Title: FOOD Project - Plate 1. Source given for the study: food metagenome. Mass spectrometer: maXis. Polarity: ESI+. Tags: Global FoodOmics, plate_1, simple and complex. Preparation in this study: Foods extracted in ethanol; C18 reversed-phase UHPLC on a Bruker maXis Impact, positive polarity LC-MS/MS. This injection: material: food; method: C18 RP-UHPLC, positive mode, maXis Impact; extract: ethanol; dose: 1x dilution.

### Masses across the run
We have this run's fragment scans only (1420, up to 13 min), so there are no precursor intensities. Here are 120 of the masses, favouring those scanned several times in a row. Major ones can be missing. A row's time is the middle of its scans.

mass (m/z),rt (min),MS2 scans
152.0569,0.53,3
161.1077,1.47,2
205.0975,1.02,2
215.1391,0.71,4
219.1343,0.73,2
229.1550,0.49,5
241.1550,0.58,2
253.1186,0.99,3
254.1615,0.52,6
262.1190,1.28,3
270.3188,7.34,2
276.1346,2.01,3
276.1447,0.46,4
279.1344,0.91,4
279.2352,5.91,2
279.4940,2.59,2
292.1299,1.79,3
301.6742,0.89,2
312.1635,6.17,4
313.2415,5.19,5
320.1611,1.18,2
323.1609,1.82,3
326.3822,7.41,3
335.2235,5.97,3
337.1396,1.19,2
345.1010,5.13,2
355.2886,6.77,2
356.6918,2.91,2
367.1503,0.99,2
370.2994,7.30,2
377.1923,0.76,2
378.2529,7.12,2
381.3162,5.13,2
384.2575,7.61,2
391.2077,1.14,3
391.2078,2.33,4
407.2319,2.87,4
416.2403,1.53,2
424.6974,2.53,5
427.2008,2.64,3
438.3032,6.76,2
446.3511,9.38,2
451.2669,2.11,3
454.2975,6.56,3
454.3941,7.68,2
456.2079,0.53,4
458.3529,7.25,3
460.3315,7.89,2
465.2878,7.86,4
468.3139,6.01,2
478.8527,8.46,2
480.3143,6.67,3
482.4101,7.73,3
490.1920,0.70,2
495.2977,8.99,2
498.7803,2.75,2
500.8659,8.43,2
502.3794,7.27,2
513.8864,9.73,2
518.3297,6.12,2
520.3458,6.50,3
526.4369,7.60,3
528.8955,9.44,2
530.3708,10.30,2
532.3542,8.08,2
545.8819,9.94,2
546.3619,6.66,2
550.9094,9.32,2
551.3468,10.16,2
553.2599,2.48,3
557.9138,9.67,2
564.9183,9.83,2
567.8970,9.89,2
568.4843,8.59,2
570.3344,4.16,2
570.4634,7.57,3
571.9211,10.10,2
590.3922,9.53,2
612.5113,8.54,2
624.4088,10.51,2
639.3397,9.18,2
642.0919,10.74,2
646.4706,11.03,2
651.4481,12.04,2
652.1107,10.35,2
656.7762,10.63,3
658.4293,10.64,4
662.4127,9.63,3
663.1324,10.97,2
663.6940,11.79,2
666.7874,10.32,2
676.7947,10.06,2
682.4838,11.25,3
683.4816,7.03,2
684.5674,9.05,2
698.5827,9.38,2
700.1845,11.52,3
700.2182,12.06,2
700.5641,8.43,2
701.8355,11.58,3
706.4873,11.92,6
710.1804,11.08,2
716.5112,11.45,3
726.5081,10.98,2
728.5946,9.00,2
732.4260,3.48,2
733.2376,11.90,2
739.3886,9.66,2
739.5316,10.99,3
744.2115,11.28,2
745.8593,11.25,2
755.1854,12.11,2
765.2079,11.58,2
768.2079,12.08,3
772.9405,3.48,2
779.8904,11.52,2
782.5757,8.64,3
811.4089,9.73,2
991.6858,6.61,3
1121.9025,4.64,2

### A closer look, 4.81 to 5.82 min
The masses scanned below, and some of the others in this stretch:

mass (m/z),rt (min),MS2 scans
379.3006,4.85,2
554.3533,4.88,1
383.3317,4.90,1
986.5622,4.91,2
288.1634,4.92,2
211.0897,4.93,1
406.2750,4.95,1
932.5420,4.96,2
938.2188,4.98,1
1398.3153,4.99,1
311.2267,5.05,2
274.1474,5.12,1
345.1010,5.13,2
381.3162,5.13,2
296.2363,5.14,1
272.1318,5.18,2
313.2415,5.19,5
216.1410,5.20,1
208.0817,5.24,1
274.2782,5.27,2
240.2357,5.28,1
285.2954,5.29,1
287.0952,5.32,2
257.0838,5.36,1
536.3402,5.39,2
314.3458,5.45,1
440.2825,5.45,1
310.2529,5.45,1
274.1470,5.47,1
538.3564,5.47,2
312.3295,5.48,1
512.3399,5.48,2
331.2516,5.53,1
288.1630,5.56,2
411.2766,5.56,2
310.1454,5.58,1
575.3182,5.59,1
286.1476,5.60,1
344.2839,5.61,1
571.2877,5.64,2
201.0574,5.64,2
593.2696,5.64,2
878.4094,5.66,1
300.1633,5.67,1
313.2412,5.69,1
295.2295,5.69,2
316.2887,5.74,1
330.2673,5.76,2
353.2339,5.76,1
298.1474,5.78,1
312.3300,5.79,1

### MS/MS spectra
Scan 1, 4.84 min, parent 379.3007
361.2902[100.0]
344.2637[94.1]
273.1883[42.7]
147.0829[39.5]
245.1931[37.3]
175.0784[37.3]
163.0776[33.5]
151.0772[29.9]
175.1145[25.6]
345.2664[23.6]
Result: Ion formula probably C22H39N2O3+. Much of the strong signal is not assigned to this ion.

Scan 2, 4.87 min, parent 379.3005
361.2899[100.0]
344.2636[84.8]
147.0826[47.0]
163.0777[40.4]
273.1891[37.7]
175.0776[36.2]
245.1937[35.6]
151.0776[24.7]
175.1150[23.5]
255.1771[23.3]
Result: Ion formula probably C22H39N2O3+. Much of the strong signal is not assigned to this ion.

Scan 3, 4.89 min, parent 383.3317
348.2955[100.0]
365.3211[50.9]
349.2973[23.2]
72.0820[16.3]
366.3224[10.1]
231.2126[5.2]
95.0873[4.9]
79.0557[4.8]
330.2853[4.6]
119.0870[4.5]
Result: Mass differences fit H2O to 365.3211, H2O + NH3 to 348.2955. Low-mass fragments fit 72.0820 C4H10N+. No confident formula. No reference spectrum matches.

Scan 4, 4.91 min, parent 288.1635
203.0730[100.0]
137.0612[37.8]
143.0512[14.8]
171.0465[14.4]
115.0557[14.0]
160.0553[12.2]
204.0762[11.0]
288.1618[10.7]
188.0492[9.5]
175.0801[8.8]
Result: Tentative formulas, best first: C14H26NO3S+, score 0.76. If right, neutral C14H25NO3S, [M+H]+. Under C14H26NO3S+: assigned ions: 203.0730 C9H15O3S+, 175.0801 C8H15O2S+, 171.0465 C8H11O2S+, 137.0612 C8H9O2+, 115.0557 C9H7+. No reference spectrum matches.

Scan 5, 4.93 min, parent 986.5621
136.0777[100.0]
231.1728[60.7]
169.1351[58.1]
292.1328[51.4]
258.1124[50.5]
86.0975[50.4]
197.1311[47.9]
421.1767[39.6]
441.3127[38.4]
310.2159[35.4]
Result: Low-mass fragments fit 169.1351 C9H17N2O+, 86.0975 C5H12N+. No confident formula. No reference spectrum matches.

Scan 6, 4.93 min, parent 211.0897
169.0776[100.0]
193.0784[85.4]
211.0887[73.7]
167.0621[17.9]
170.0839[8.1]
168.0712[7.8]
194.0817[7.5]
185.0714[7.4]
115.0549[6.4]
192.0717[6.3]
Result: Mass differences fit H2O to 193.0784. Tentative formulas, best first: C12H16ClO+, score 0.31. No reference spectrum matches.

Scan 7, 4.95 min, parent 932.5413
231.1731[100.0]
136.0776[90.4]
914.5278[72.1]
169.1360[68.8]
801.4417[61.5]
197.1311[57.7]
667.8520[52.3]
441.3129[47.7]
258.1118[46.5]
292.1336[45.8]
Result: Mass differences fit H2O to 914.5278. No confident formula. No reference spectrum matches.

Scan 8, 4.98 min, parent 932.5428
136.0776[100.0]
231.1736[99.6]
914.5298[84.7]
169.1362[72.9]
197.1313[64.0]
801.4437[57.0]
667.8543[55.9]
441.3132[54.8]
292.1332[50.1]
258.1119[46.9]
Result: Mass differences fit H2O to 914.5298. No confident formula. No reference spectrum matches.

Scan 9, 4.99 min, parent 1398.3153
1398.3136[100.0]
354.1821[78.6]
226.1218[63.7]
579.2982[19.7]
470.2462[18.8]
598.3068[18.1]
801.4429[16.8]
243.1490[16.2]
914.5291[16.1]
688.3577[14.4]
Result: No confident formula. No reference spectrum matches.

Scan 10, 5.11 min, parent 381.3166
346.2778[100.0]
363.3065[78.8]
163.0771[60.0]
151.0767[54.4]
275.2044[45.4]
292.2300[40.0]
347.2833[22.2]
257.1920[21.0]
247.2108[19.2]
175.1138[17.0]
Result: Mass differences fit H2O to 363.3065, H2O + NH3 to 346.2778. No confident formula. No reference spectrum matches.

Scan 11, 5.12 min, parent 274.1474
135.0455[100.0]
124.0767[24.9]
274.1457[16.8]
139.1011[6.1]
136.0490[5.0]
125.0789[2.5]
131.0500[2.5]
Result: Likely Piperamide-C5:1, O=C(C=CCCc1ccc2c(c1)OCO2)N1CCCC1 (C16H19NO3, [M+H]+). Estimated probability 0.71. Class: Benzodioxoles.
Fragment ions: 124.0767 C7H10NO+ from *C=CC(=O)N1CCCC1 | 135.0455 C8H7O2+ methylenedioxybenzyl or methoxybenzoyl | 274.1457 precursor
Chance of each structure for C16H19NO3 [M+H]+: Piperamide-C5:1, O=C(C=CCCc1ccc2c(c1)OCO2)N1CCCC1 71% | other 29%

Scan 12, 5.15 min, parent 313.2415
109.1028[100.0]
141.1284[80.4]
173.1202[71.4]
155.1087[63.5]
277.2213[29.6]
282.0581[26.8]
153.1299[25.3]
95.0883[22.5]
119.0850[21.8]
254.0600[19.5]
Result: Mass differences fit 2 H2O to 277.2213. Low-mass fragments fit 109.1028 C8H13+. No confident formula. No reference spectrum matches.

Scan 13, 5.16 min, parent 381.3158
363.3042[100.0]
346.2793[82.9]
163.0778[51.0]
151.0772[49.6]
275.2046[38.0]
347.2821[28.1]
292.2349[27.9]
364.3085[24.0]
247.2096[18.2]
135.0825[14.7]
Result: Ion formula probably C27H41O+. This spectrum alone may not be enough to confirm it. Much of the strong signal is not assigned to this ion.

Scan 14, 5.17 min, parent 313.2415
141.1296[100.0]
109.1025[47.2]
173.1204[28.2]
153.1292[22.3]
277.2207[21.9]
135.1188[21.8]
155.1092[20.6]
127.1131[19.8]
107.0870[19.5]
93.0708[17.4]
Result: Mass differences fit 2 H2O to 277.2207. Low-mass fragments fit 127.1131 C8H15O+, 109.1025 C8H13+, 107.0870 C8H11+, 93.0708 C7H9+. No confident formula. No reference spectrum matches.

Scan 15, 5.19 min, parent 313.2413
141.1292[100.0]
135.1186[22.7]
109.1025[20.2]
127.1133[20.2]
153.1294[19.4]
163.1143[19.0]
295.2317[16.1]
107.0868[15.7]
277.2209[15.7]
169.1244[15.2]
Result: Mass differences fit H2O to 295.2317, 2 H2O to 277.2209. Low-mass fragments fit 127.1133 C8H15O+, 109.1025 C8H13+, 107.0868 C8H11+. No confident formula. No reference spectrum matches.

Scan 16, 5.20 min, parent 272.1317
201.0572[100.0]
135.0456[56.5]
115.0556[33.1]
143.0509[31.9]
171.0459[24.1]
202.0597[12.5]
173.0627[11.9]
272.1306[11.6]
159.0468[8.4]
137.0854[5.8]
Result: Tentative formulas, best first: C13H22NO3S+, score 0.29. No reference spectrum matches.

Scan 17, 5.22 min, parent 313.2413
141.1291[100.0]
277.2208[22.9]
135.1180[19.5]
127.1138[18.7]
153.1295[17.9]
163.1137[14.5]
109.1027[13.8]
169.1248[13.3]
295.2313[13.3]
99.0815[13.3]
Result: Ion formula C18H33O4+; adduct and structure open. Much of the strong signal is not assigned to this ion.

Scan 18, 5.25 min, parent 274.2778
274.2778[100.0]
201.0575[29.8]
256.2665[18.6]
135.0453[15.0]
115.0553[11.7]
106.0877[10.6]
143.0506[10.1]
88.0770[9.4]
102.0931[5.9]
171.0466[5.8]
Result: Mass differences fit H2O to 256.2665. Low-mass fragments fit 106.0877 C4H12NO2+, 88.0770 C4H10NO+. No confident formula. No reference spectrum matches.

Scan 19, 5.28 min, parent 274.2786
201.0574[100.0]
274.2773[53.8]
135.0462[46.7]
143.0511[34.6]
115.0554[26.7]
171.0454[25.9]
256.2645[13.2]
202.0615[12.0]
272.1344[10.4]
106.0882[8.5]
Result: No confident formula. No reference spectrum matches.

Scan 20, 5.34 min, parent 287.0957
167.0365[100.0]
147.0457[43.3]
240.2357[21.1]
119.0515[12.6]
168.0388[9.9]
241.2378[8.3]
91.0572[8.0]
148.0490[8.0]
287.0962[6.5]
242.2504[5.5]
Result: Tentative formulas, best first: C13H19O5S+, score 0.16. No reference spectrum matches.

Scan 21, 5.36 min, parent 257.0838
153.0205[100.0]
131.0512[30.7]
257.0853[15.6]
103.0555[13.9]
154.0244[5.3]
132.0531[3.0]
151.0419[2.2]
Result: Tentative formulas, best first: C12H17O4S+, score 0.31. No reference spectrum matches.

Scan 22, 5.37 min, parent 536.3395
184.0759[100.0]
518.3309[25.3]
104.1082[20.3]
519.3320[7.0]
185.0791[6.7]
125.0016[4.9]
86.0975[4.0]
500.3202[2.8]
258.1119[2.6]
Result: Ion C26H51NO8P+, likely [M+H]+ of C26H50NO8P; structure open. Estimated probability 0.81.
Fragment ions: 104.1082 C5H14NO+ | 184.0759 C12H10NO+

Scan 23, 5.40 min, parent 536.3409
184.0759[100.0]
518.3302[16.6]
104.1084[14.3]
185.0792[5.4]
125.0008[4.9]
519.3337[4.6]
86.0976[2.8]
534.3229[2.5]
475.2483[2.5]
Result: Ion C26H51NO8P+, likely [M+H]+ of C26H50NO8P; structure open. Estimated probability 0.79.
Fragment ions: 104.1084 C5H14NO+ | 125.0008 C2H6O4P+ | 184.0759 C12H10NO+

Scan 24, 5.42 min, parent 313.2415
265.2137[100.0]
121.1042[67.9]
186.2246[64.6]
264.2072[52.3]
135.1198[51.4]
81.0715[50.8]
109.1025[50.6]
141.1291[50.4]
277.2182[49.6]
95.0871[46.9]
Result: Mass differences fit 2 H2O to 277.2182. Low-mass fragments fit 109.1025 C8H13+, 95.0871 C7H11+. No confident formula. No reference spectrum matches.

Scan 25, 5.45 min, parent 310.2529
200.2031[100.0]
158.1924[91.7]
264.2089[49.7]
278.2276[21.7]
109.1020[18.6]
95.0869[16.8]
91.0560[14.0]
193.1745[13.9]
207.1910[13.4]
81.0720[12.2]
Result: Mass differences fit CH4O to 278.2276, C2H6O to 264.2089. Low-mass fragments fit 109.1020 C8H13+, 95.0869 C7H11+. No confident formula. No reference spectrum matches.

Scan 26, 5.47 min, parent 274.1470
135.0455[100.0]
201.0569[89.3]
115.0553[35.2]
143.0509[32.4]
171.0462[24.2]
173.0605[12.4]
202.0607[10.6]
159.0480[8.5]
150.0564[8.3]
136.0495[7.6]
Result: Tentative formulas, best first: C13H24NO3S+, score 0.51. If right, neutral C13H23NO3S, [M+H]+. Under C13H24NO3S+: fragment formulas: 201.0569 C9H13O3S+, 171.0462 C8H11O2S+, 159.0480 C7H11O2S+, 150.0564 C8H8NO2+, 135.0455 C8H7O2+, 115.0553 C9H7+. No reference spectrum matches.

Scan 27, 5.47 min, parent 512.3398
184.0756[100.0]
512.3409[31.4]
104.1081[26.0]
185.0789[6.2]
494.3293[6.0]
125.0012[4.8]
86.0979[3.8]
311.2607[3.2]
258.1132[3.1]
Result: A weak lead: LPC 16:0;O, C24H50NO8P, [M+H]+. Estimated probability 0.99.
Fragment ions: 104.1081 C5H14NO+ | 125.0012 C2H6O4P+ | 184.0756 C12H10NO+ | 494.3293 C24H49NO7P+ loss of H2O | 512.3409 precursor

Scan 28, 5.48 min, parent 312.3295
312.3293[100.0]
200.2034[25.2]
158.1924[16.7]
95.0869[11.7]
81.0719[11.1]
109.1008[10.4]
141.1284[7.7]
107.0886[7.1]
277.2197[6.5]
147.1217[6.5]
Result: Low-mass fragments fit 95.0869 C7H11+. No confident formula. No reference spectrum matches.

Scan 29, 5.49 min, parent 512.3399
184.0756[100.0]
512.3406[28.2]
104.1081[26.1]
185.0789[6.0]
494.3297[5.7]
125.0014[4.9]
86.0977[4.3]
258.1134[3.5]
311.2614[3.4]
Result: A weak lead: LPC 16:0;O, C24H50NO8P, [M+H]+. Estimated probability 0.99.
Fragment ions: 86.0977 C5H12N+ | 104.1081 C5H14NO+ | 125.0014 C2H6O4P+ | 184.0756 C12H10NO+ | 512.3406 precursor

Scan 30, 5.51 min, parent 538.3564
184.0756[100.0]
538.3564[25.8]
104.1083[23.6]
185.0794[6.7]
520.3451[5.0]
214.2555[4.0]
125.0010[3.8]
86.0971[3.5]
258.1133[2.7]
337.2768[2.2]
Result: Likely the lipid LPC 18:1;O (C26H52NO8P, [M+H]+). Estimated probability 0.89.
Fragment ions: 104.1083 C5H14NO+ | 184.0756 C12H10NO+ | 520.3451 C26H51NO7P+ loss of H2O | 538.3564 precursor

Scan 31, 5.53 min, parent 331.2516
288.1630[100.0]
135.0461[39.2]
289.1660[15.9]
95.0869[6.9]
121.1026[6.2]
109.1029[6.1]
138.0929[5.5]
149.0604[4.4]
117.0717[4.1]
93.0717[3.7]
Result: Ion formula probably C18H35O5+. A better scan would help confirm this. Much of the strong signal is not assigned to this ion.

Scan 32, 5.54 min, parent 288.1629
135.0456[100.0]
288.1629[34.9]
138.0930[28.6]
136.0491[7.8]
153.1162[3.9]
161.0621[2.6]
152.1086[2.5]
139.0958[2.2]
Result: Tentative formulas, best first: C14H26NO3S+, score 0.63. If right, neutral C14H25NO3S, [M+H]+. Under C14H26NO3S+: assigned product ions: 138.0930 C8H12NO+, 135.0456 C8H7O2+. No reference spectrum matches.

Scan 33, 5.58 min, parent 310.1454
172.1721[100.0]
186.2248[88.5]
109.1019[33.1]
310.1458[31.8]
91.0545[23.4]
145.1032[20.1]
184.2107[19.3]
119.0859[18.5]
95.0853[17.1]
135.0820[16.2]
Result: Low-mass fragments fit 119.0859 C9H11+, 109.1019 C8H13+, 91.0545 C7H7+. No confident formula. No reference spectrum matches.

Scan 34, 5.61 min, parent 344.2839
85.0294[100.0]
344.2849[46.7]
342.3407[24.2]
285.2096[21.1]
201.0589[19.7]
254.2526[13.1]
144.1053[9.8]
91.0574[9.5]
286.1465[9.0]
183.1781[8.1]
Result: Mass differences fit C3H9N to 285.2096. Low-mass fragments fit 85.0294 C4H5O2+. No confident formula. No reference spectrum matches.

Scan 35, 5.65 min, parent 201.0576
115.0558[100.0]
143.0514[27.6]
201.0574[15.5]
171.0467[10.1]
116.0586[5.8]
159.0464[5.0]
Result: Mass differences fit CH2O to 171.0467, C3H2O3 to 115.0558. Tentative formulas, best first: C9H13O3S+, score 0.70. If right, neutral C9H12O3S, [M+H]+. Under C9H13O3S+: peaks explained: 171.0467 C8H11O2S+, 159.0464 C7H11O2S+, 143.0514 C7H11OS+, 115.0558 C9H7+. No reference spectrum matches.

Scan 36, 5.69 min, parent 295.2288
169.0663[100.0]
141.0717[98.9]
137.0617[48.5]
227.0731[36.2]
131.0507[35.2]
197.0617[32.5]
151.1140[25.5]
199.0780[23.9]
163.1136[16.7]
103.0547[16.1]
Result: Ion formula probably C18H31O3+. A better scan would help confirm this. Much of the strong signal is not assigned to this ion.

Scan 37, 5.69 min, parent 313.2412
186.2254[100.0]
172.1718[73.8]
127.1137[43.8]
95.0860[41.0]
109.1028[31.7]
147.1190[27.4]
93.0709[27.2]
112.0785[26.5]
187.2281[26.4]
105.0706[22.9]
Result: Low-mass fragments fit 109.1028 C8H13+, 105.0706 C8H9+, 95.0860 C7H11+, 93.0709 C7H9+. No confident formula. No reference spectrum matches.

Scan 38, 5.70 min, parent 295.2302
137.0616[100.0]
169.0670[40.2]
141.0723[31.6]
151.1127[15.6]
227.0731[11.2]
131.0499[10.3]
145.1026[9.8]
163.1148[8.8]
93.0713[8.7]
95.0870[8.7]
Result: Ion formula C18H31O3+; adduct and structure open. A better scan would help confirm this. Much of the strong signal is not assigned to this ion.

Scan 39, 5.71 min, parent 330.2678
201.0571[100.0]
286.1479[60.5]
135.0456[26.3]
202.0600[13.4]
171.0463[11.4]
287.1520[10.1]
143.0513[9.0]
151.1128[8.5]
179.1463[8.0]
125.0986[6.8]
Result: Ion formula probably C18H36NO4+. A better scan would help confirm this. Much of the strong signal is not assigned to this ion.

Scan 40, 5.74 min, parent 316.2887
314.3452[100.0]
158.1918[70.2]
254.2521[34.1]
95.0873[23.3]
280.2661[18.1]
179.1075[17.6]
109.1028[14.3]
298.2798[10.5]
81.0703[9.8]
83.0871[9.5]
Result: Mass differences fit H2O to 298.2798, 2 H2O to 280.2661. Low-mass fragments fit 158.1918 C10H24N+, 109.1028 C8H13+, 83.0871 C6H11+, 81.0703 C6H9+. No confident formula. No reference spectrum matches.

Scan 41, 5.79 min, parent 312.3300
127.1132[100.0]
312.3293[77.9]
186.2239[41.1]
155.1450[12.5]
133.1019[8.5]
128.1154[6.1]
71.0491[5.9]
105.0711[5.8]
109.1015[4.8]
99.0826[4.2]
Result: Low-mass fragments fit 127.1132 C8H15O+, 105.0711 C8H9+. No confident formula. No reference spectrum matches.

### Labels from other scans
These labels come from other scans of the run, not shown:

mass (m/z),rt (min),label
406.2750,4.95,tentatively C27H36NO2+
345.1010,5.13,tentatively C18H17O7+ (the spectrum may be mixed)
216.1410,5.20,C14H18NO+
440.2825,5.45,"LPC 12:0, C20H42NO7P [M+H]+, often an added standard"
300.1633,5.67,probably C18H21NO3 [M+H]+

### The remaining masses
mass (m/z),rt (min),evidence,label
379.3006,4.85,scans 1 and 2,tentatively C22H39N2O3+ (the spectrum may be mixed)
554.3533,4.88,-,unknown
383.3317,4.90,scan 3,unknown
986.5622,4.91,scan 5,unknown
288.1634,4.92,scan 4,unknown
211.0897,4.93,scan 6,unknown
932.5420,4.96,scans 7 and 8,unknown
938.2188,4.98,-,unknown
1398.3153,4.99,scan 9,unknown
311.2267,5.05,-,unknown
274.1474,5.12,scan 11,"likely Piperamide-C5:1, C16H19NO3 [M+H]+"
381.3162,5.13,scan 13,tentatively C27H41O+ (the spectrum may be mixed)
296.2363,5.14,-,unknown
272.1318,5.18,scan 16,unknown
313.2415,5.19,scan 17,probably C18H33O4+ (the spectrum may be mixed)
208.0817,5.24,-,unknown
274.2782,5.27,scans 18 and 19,unknown
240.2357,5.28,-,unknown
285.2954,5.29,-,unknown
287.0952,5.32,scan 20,unknown
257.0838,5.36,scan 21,unknown
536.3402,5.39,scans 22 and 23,probably C26H50NO8P [M+H]+
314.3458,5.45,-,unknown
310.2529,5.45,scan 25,unknown
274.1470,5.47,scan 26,unknown
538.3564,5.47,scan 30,"likely LPC 18:1;O, C26H52NO8P [M+H]+"
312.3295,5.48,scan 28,unknown
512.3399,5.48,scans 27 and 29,"tentatively LPC 16:0;O, C24H50NO8P [M+H]+"
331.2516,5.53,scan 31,tentatively C18H35O5+ (the spectrum may be mixed)
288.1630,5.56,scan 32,unknown
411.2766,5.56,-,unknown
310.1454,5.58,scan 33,unknown
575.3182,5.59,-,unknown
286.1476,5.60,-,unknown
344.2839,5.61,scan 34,unknown
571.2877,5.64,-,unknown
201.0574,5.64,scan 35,unknown
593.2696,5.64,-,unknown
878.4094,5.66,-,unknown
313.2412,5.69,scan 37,unknown
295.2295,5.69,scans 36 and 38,tentatively C18H31O3+ (the spectrum may be mixed)
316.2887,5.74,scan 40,unknown
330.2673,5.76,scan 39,tentatively C18H36NO4+ (the spectrum may be mixed)
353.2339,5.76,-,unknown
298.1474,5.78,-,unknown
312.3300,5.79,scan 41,unknown